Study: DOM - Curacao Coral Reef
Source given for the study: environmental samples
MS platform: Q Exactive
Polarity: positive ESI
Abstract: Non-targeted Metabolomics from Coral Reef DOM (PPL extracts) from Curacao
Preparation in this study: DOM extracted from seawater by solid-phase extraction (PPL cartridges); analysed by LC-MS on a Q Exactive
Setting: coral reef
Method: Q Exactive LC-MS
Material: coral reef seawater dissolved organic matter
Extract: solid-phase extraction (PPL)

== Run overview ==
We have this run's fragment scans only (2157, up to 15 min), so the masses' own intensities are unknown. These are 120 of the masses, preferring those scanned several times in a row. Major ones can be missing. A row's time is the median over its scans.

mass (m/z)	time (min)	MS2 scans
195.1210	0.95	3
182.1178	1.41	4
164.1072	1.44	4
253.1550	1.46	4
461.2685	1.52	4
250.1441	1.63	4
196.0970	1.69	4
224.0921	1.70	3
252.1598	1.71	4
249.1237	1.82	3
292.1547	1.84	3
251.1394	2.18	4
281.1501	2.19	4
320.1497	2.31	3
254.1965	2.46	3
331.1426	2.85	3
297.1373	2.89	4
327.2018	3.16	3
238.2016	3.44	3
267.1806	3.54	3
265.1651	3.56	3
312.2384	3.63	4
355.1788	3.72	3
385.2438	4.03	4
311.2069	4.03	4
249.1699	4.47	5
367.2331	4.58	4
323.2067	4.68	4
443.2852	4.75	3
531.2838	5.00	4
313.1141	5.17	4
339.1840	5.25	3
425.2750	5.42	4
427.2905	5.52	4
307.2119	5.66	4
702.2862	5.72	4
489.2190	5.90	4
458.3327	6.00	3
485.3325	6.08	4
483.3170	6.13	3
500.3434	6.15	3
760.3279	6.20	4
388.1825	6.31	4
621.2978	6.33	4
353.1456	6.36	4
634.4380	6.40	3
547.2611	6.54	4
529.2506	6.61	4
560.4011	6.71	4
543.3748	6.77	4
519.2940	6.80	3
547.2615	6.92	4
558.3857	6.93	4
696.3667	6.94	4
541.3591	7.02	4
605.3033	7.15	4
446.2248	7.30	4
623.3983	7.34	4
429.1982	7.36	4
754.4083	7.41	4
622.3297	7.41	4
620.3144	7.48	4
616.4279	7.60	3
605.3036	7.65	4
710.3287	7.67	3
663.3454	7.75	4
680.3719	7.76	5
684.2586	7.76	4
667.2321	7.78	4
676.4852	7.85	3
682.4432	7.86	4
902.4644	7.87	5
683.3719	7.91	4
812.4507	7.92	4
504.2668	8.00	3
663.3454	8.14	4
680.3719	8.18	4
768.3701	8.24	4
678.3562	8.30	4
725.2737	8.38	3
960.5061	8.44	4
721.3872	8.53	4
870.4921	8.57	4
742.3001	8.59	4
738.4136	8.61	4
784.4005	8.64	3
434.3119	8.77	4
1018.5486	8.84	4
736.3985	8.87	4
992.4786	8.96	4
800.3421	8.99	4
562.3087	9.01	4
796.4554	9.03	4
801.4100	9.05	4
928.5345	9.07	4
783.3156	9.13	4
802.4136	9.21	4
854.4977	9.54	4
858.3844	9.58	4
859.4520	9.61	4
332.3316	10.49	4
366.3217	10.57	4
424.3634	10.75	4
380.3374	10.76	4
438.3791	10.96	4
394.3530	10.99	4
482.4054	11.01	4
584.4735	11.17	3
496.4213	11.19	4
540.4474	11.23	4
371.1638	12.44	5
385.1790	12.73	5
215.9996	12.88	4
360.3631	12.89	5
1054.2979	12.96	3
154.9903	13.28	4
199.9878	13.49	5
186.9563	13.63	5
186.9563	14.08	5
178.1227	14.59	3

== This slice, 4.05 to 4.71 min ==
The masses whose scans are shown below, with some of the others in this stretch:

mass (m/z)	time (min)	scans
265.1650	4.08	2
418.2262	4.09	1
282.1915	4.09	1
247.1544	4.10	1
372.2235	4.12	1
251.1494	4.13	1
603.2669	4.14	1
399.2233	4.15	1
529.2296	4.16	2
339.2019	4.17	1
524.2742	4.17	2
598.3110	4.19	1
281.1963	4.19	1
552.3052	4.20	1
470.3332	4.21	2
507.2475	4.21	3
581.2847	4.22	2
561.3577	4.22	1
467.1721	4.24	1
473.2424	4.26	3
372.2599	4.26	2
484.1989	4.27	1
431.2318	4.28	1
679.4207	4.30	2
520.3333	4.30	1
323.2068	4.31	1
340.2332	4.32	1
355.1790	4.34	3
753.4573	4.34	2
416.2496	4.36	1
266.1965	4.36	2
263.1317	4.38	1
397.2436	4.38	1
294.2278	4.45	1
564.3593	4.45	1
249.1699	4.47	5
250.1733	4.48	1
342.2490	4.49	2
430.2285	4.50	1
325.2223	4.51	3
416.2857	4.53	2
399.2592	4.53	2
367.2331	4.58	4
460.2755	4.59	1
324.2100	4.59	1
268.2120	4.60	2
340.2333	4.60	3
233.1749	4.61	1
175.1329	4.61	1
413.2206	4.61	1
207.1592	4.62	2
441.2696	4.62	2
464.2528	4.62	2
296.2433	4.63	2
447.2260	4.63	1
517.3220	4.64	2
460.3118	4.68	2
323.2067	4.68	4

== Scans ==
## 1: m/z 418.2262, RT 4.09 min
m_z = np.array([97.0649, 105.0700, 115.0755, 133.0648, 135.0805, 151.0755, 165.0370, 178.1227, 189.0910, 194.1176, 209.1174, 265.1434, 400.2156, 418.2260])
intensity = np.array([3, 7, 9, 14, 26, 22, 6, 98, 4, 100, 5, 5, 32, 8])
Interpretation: Losses from the precursor: H2O to 400.2156. Candidate ion formulas, none certain: C20H36NO6S+ 0.80; C23H33ClN3O2+ 0.20. The first would be C20H35NO6S as [M+H]+. If C20H36NO6S+: assigned ions: 400.2156 C20H34NO5S+, 265.1434 C15H21O4+, 209.1174 C12H17O3+, 194.1176 C11H16NO2+, 178.1227 C11H16NO+, 165.0370 C9H9OS+, 151.0755 C9H11O2+, 135.0805 C9H11O+, 133.0648 C9H9O+, 115.0755 C6H11O2+, 105.0700 C8H9+. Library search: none.

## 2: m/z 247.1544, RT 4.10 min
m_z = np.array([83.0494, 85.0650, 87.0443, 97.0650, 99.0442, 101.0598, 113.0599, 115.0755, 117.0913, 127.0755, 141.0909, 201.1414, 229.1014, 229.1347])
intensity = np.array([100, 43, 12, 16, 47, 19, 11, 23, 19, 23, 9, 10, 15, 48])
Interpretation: Fragments with one fitting formula: 141.0909 C8H13O2+, 127.0755 C7H11O2+, 117.0913 C6H13O2+, 115.0755 C6H11O2+, 113.0599 C6H9O2+, 101.0598 C5H9O2+, 99.0442 C5H7O2+, 97.0650 C6H9O+, 87.0443 C4H7O2+, 85.0650 C5H9O+, 83.0494 C5H7O+. Formula: undetermined. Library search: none.

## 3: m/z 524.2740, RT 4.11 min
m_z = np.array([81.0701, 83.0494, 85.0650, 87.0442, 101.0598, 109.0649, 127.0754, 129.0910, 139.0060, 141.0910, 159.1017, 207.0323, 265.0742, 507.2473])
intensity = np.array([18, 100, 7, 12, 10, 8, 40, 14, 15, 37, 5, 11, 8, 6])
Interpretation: Ion formula probably C20H46NO12S+. (p = 0.88).
Peak assignments:
507.2473 C20H43O12S+ loss of NH3
265.0742 C10H17O6S+
207.0323 C7H11O5S+
159.1017 C8H15O3+
141.0910 C8H13O2+
139.0060 C3H7O4S+
129.0910 C7H13O2+
127.0754 C7H11O2+
109.0649 C7H9O+
101.0598 C5H9O2+
87.0442 C4H7O2+
85.0650 C5H9O+
83.0494 C5H7O+
81.0701 C6H9+

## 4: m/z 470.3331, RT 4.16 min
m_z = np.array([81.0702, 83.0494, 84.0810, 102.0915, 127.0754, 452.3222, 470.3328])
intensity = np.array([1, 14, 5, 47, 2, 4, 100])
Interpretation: Candidate ion formulas, none certain: C22H48NO9+ 0.90. If C22H48NO9+: fragment formulas: 452.3222 C22H46NO8+, 102.0915 C5H12NO+, 84.0810 C5H10N+, 83.0494 C5H7O+. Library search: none.

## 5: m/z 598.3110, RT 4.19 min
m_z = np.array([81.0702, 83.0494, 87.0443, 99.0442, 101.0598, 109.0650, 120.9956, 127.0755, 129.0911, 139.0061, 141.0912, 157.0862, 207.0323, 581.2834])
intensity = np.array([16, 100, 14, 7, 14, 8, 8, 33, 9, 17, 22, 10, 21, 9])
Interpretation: Fragments with one fitting formula: 157.0862 C8H13O3+, 141.0912 C8H13O2+, 129.0911 C7H13O2+, 127.0755 C7H11O2+, 109.0650 C7H9O+, 101.0598 C5H9O2+, 99.0442 C5H7O2+, 87.0443 C4H7O2+, 83.0494 C5H7O+, 81.0702 C6H9+. Formula: undetermined. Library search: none.

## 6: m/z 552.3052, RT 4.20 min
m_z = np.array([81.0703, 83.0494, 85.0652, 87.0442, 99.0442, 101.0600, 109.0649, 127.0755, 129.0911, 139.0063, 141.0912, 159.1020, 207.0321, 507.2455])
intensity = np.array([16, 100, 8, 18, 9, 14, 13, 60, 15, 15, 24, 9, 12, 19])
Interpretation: Losses from the precursor: C2H7N to 507.2455. Fragments with one fitting formula: 159.1020 C8H15O3+, 141.0912 C8H13O2+, 129.0911 C7H13O2+, 127.0755 C7H11O2+, 109.0649 C7H9O+, 101.0600 C5H9O2+, 99.0442 C5H7O2+, 87.0442 C4H7O2+, 85.0652 C5H9O+, 83.0494 C5H7O+, 81.0703 C6H9+. Formula: undetermined. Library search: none.

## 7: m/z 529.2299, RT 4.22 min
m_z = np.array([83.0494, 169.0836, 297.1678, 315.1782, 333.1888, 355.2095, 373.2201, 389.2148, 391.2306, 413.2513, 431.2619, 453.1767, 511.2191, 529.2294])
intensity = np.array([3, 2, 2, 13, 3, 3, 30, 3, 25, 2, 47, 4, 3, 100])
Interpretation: Ion formula probably C20H42NaO12S+. Another ion of the same compound would help confirm this. (p = 0.87).
Peak assignments:
529.2294 C20H42NaO12S+ (precursor)
511.2191 C20H40NaO11S+ loss of H2O
453.1767 C17H34NaO10S+ loss of C3H8O2
431.2619 C20H40NaO8+ loss of H2O4S
391.2306 C17H36NaO8+ loss of C3H6O4S
389.2148 C17H34NaO8+ loss of C3H8O4S
373.2201 C17H34NaO7+ loss of C3H8O5S
333.1888 C14H30NaO7+ loss of C6H12O5S
315.1782 C14H28NaO6+
169.0836 C7H14NaO3+
83.0494 C5H7O+

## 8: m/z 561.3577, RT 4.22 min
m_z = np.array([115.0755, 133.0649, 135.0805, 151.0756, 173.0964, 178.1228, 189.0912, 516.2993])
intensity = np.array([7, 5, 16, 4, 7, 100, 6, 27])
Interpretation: Losses from the precursor: C2H7N to 516.2993. Fragments with one fitting formula: 135.0805 C9H11O+, 115.0755 C6H11O2+. Candidate ion formulas, none certain: C28H53N2O7S+ 0.14. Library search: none.

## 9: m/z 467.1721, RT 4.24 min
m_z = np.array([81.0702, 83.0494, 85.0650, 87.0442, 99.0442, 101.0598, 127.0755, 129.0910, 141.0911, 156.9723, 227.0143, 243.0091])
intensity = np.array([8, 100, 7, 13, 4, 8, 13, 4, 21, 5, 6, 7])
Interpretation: Fragments with one fitting formula: 141.0911 C8H13O2+, 127.0755 C7H11O2+, 101.0598 C5H9O2+, 87.0442 C4H7O2+, 85.0650 C5H9O+, 83.0494 C5H7O+, 81.0702 C6H9+. Candidate ion formulas, none certain: C21H32NaO8S+ 0.35. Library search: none.

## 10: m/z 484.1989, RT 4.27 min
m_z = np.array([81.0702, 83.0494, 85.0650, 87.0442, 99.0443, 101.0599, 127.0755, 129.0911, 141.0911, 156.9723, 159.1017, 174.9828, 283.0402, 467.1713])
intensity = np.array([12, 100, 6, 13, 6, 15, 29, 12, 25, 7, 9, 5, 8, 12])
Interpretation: Losses from the precursor: NH3 to 467.1713. Fragments with one fitting formula: 159.1017 C8H15O3+, 141.0911 C8H13O2+, 129.0911 C7H13O2+, 127.0755 C7H11O2+, 101.0599 C5H9O2+, 99.0443 C5H7O2+, 87.0442 C4H7O2+, 85.0650 C5H9O+, 83.0494 C5H7O+, 81.0702 C6H9+. Formula: undetermined. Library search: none.

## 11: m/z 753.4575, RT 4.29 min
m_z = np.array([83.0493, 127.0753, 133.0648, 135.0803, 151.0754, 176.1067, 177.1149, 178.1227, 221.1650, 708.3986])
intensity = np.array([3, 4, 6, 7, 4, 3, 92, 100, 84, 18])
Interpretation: Losses from the precursor: C2H7N to 708.3986. Fragments with one fitting formula: 135.0803 C9H11O+. Formula: undetermined. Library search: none.

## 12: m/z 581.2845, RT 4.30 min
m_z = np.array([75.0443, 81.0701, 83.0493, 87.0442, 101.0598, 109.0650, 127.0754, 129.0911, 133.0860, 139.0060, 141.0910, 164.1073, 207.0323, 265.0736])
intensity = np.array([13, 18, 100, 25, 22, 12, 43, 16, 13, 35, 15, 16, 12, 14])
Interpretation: Fragments with one fitting formula: 164.1073 C10H14NO+, 141.0910 C8H13O2+, 133.0860 C6H13O3+, 129.0911 C7H13O2+, 127.0754 C7H11O2+, 109.0650 C7H9O+, 101.0598 C5H9O2+, 87.0442 C4H7O2+, 83.0493 C5H7O+, 81.0701 C6H9+, 75.0443 C3H7O2+. Formula: undetermined. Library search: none.

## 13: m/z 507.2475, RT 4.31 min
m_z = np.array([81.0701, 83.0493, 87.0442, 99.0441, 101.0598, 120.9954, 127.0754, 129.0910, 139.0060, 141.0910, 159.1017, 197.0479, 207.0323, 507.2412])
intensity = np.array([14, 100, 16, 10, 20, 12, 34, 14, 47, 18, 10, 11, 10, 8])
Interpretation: Ion formula probably C20H43O12S+. Another ion of the same compound would help confirm this. (p = 0.82).
Peak assignments:
507.2412 C20H43O12S+ (precursor)
207.0323 C7H11O5S+
197.0479 C6H13O5S+
159.1017 C8H15O3+
141.0910 C8H13O2+
139.0060 C3H7O4S+
129.0910 C7H13O2+
127.0754 C7H11O2+
120.9954 C3H5O3S+
101.0598 C5H9O2+
99.0441 C5H7O2+
87.0442 C4H7O2+
83.0493 C5H7O+
81.0701 C6H9+

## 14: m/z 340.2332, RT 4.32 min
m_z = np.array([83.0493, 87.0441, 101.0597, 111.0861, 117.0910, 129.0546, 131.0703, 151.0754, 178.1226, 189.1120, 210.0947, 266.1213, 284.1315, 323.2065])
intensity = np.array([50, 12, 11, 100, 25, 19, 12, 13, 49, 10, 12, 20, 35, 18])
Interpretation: Ion formula probably C15H34NO7+. (p = 0.84).
Peak assignments:
323.2065 C15H31O7+ loss of NH3
178.1226 C11H16NO+
151.0754 C9H11O2+
131.0703 C6H11O3+
129.0546 C6H9O3+
117.0910 C6H13O2+
101.0597 C5H9O2+
87.0441 C4H7O2+
83.0493 C5H7O+

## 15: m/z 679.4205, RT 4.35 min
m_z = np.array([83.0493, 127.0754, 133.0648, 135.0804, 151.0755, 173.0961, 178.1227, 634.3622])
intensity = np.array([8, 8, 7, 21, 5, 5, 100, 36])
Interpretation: Losses from the precursor: C2H7N to 634.3622. Fragments with one fitting formula: 135.0804 C9H11O+, 127.0754 C7H11O2+, 83.0493 C5H7O+. Formula: undetermined. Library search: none.

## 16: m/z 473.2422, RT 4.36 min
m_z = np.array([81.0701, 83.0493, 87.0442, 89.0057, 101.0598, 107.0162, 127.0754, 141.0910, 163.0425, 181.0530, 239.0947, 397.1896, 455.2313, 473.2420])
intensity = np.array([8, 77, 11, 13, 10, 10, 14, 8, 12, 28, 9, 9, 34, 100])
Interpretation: Losses from the precursor: H2O to 455.2313. Fragments with one fitting formula: 141.0910 C8H13O2+, 127.0754 C7H11O2+, 101.0598 C5H9O2+, 87.0442 C4H7O2+, 83.0493 C5H7O+, 81.0701 C6H9+. Candidate ion formulas, none certain: C20H41O10S+ 0.33. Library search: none.

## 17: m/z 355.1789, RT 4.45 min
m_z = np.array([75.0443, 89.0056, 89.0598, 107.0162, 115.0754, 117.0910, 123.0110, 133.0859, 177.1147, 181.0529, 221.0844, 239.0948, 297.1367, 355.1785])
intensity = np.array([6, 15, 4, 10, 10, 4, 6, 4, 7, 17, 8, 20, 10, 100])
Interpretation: Fragments with one fitting formula: 133.0859 C6H13O3+, 117.0910 C6H13O2+, 115.0754 C6H11O2+, 89.0598 C4H9O2+, 75.0443 C3H7O2+. Candidate ion formulas, none certain: C15H31O7S+ 0.45. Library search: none.

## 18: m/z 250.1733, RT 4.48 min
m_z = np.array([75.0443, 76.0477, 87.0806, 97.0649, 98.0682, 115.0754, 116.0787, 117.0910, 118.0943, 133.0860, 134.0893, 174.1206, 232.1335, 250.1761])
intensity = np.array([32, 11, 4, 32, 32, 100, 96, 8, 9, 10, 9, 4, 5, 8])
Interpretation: Ion formula probably C12H25O5+. The selected precursor is its M+1 isotope peak. (p = 0.66)

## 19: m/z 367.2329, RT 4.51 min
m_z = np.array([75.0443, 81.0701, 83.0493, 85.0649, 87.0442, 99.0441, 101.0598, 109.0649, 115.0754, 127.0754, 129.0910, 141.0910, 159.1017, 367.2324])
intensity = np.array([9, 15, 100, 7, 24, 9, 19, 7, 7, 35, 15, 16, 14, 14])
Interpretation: Ion C17H35O8+, likely [M+H]+ of C17H34O8; structure open. (p = 0.82).
Peak assignments:
367.2324 C17H35O8+ (precursor)
159.1017 C8H15O3+
141.0910 C8H13O2+
129.0910 C7H13O2+
127.0754 C7H11O2+
115.0754 C6H11O2+
109.0649 C7H9O+
101.0598 C5H9O2+
99.0441 C5H7O2+
87.0442 C4H7O2+
85.0649 C5H9O+
83.0493 C5H7O+
81.0701 C6H9+
75.0443 C3H7O2+

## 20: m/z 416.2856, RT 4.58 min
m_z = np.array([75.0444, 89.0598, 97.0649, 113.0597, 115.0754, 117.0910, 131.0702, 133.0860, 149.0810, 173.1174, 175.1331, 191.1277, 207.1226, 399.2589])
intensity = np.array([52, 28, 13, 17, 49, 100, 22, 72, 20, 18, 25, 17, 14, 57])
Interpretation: Ion C18H42NO9+, likely [M+NH4]+ of C18H38O9; structure open. This scan alone may not settle the call. (p = 0.91).
Peak assignments:
399.2589 C18H39O9+ loss of NH3
207.1226 C9H19O5+
191.1277 C9H19O4+
175.1331 C9H19O3+
173.1174 C9H17O3+
149.0810 C6H13O4+
133.0860 C6H13O3+
131.0702 C6H11O3+
117.0910 C6H13O2+
115.0754 C6H11O2+
113.0597 C6H9O2+
97.0649 C6H9O+
89.0598 C4H9O2+
75.0444 C3H7O2+

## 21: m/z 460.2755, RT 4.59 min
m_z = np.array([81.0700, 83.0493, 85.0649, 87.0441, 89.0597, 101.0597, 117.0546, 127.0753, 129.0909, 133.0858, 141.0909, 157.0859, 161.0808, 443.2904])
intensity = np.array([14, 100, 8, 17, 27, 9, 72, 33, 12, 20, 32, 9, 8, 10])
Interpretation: Ion formula probably C19H42NO11+. (p = 0.51).
Peak assignments:
161.0808 C7H13O4+
157.0859 C8H13O3+
141.0909 C8H13O2+
133.0858 C6H13O3+
129.0909 C7H13O2+
127.0753 C7H11O2+
117.0546 C5H9O3+
101.0597 C5H9O2+
89.0597 C4H9O2+
87.0441 C4H7O2+
85.0649 C5H9O+
83.0493 C5H7O+
81.0700 C6H9+

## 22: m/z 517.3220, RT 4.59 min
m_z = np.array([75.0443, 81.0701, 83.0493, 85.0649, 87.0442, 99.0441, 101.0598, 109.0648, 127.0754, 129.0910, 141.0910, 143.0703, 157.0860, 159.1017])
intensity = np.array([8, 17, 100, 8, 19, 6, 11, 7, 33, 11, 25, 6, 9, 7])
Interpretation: Ion formula probably C23H49O12+. (p = 0.59).
Peak assignments:
159.1017 C8H15O3+
157.0860 C8H13O3+
143.0703 C7H11O3+
141.0910 C8H13O2+
129.0910 C7H13O2+
127.0754 C7H11O2+
109.0648 C7H9O+
101.0598 C5H9O2+
99.0441 C5H7O2+
87.0442 C4H7O2+
85.0649 C5H9O+
83.0493 C5H7O+
81.0701 C6H9+
75.0443 C3H7O2+

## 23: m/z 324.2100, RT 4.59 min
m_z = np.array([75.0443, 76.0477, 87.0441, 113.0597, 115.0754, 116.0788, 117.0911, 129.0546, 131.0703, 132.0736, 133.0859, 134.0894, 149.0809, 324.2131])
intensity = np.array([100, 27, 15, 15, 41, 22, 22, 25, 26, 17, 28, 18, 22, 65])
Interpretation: Ion formula probably C15H31O7+. The selected precursor is its M+1 isotope peak. (p = 0.75)

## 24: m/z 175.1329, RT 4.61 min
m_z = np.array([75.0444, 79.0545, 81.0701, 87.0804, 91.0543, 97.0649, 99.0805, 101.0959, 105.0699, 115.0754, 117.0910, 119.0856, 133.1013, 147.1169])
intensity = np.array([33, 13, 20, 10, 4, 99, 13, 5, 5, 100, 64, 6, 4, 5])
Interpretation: Ion C9H19O3+, likely [M+H]+ of C9H18O3; structure open. (p = 0.87).
Possible structures for C9H18O3 [M+H]+ (probability):
1-prop-2-enoxy-3-propoxypropan-2-ol, C=CCOCC(O)COCCC: 0.12
other: 0.88
Peak assignments:
117.0910 C6H13O2+ loss of C3H6O
115.0754 C6H11O2+ loss of C3H8O
105.0699 C8H9+
101.0959 C6H13O+ loss of C3H6O2
99.0805 C6H11O+ loss of C3H8O2
97.0649 C6H9O+
87.0804 C5H11O+ loss of C4H8O2
81.0701 C6H9+
79.0545 C6H7+
75.0444 C3H7O2+ loss of C6H12O

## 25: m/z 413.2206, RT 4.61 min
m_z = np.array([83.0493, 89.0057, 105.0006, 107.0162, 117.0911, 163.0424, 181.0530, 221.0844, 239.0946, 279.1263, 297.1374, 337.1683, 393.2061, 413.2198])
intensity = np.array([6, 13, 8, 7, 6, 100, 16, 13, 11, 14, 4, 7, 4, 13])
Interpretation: Fragments with one fitting formula: 117.0911 C6H13O2+, 83.0493 C5H7O+. Formula: undetermined. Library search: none.

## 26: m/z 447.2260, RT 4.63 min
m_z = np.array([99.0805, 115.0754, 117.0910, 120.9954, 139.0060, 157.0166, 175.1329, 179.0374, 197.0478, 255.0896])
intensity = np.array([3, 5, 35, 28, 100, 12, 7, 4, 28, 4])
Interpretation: Ion formula probably C18H39O10S+. (p = 0.58).
Peak assignments:
197.0478 C6H13O5S+
179.0374 C6H11O4S+
175.1329 C9H19O3+
157.0166 C3H9O5S+
139.0060 C3H7O4S+
120.9954 C3H5O3S+
117.0910 C6H13O2+
115.0754 C6H11O2+

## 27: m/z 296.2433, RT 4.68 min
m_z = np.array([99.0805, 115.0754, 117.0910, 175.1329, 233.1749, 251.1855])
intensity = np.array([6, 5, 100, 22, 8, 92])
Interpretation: Tentatively CCOCC(C)OCC(C)OCC(C)OCC(C)O (C14H30O5, [M+NH4]+). (p = 0.62). Likely class: Organooxygen compounds.
Possible structures for C14H30O5 [M+NH4]+ (probability):
CCOCC(C)OCC(C)OCC(C)OCC(C)O: 0.62
2-[2-[2-(2-ethoxypropoxy)propoxy]propoxy]propan-1-ol, CCOC(C)COC(C)COC(C)COC(C)CO: 0.06
other: 0.32
Peak assignments:
251.1855 C12H27O5+ loss of C2H7N
233.1749 C12H25O4+
117.0910 C6H13O2+
115.0754 C6H11O2+
99.0805 C6H11O+

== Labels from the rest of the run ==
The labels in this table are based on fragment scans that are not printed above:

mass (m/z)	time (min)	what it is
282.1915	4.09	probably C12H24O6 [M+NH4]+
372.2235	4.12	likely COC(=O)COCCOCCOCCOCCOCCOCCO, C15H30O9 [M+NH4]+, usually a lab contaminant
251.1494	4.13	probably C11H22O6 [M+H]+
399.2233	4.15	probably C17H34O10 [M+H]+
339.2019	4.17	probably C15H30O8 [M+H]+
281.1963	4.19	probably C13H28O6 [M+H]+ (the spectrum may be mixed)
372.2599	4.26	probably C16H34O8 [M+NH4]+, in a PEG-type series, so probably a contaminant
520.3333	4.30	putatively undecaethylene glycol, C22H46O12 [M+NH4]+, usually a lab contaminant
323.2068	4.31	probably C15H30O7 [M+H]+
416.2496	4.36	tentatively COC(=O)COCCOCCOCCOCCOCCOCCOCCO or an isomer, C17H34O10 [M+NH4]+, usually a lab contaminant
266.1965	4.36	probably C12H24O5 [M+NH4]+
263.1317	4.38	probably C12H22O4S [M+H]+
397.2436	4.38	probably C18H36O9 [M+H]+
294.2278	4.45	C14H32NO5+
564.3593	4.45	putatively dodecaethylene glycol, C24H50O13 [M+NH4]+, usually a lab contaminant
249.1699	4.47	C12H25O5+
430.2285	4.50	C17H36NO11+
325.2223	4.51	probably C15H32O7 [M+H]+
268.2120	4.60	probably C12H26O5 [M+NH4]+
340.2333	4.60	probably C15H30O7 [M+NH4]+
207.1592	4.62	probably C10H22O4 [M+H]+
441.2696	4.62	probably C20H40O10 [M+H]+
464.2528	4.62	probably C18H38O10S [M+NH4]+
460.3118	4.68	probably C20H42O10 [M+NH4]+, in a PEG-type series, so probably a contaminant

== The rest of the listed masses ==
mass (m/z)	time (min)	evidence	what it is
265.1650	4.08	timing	probably [M+H]+ of the molecule that gives 282.1915 (C12H24O6)
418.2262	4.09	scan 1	not assigned
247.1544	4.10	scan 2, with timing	probably [M+H-H2O]+ of the molecule that gives 282.1915 (C12H24O6)
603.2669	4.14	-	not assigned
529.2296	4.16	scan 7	tentatively C20H42NaO12S+
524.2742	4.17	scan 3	tentatively C20H46NO12S+
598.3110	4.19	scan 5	not assigned
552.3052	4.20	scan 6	not assigned
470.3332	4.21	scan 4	not assigned
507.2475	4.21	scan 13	tentatively C20H43O12S+
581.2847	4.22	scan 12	not assigned
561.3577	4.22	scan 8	not assigned
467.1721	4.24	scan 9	not assigned
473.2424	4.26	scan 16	not assigned
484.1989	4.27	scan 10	not assigned
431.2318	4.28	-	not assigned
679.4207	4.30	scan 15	not assigned
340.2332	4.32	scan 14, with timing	probably [M+NH4]+ of the molecule that gives 323.2068 (C15H30O7)
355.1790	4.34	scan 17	not assigned
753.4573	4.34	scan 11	not assigned
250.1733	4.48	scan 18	perhaps an isotope peak of C12H25O5+
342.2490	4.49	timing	probably [M+NH4]+ of the molecule that gives 325.2223 (C15H32O7)
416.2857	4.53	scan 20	probably C18H38O9 [M+NH4]+, in a PEG-type series, so probably a contaminant
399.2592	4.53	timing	probably [M+H]+ of the molecule that gives 416.2857 (C18H38O9), in a PEG-type series, so probably a contaminant
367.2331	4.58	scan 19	probably C17H34O8 [M+H]+
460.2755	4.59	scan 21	tentatively C19H42NO11+, in a PEG-type series, so probably a contaminant
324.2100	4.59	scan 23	perhaps an isotope peak of C15H31O7+
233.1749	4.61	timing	probably [M+H-H2O]+ of the molecule that gives 268.2120 (C12H26O5)
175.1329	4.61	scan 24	probably C9H18O3 [M+H]+
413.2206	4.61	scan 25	not assigned
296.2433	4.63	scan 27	tentatively CCOCC(C)OCC(C)OCC(C)OCC(C)O, C14H30O5 [M+NH4]+, usually a lab contaminant
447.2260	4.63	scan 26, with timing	probably [M+H]+ of the molecule that gives 464.2528 (C18H38O10S)
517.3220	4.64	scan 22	tentatively C23H49O12+
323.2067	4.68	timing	probably [M+H]+ of the molecule that gives 340.2333 (C15H30O7)

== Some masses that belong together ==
- At 4.09 min, 3 masses probably come from one molecule, C12H24O6: 282.1915 [M+NH4]+, 265.1650 [M+H]+ and 247.1544 [M+H-H2O]+.
- At 4.31 min, 2 masses probably come from one molecule, C15H30O7: 323.2068 [M+H]+ and 340.2332 [M+NH4]+.
- At 4.51 min, 2 masses probably come from one molecule, C15H32O7: 325.2223 [M+H]+ and 342.2490 [M+NH4]+.
- At 4.53 min, 2 masses probably come from one molecule, C18H38O9, in a PEG-type series, so probably a contaminant: 416.2857 [M+NH4]+ and 399.2592 [M+H]+.
- At 4.60 min, 2 masses probably come from one molecule, C12H26O5: 268.2120 [M+NH4]+ and 233.1749 [M+H-H2O]+.
- At 4.60 min, 2 masses probably come from one molecule, C15H30O7: 340.2333 [M+NH4]+ and 323.2067 [M+H]+.
- At 4.62 min, 2 masses probably come from one molecule, C18H38O10S: 464.2528 [M+NH4]+ and 447.2260 [M+H]+.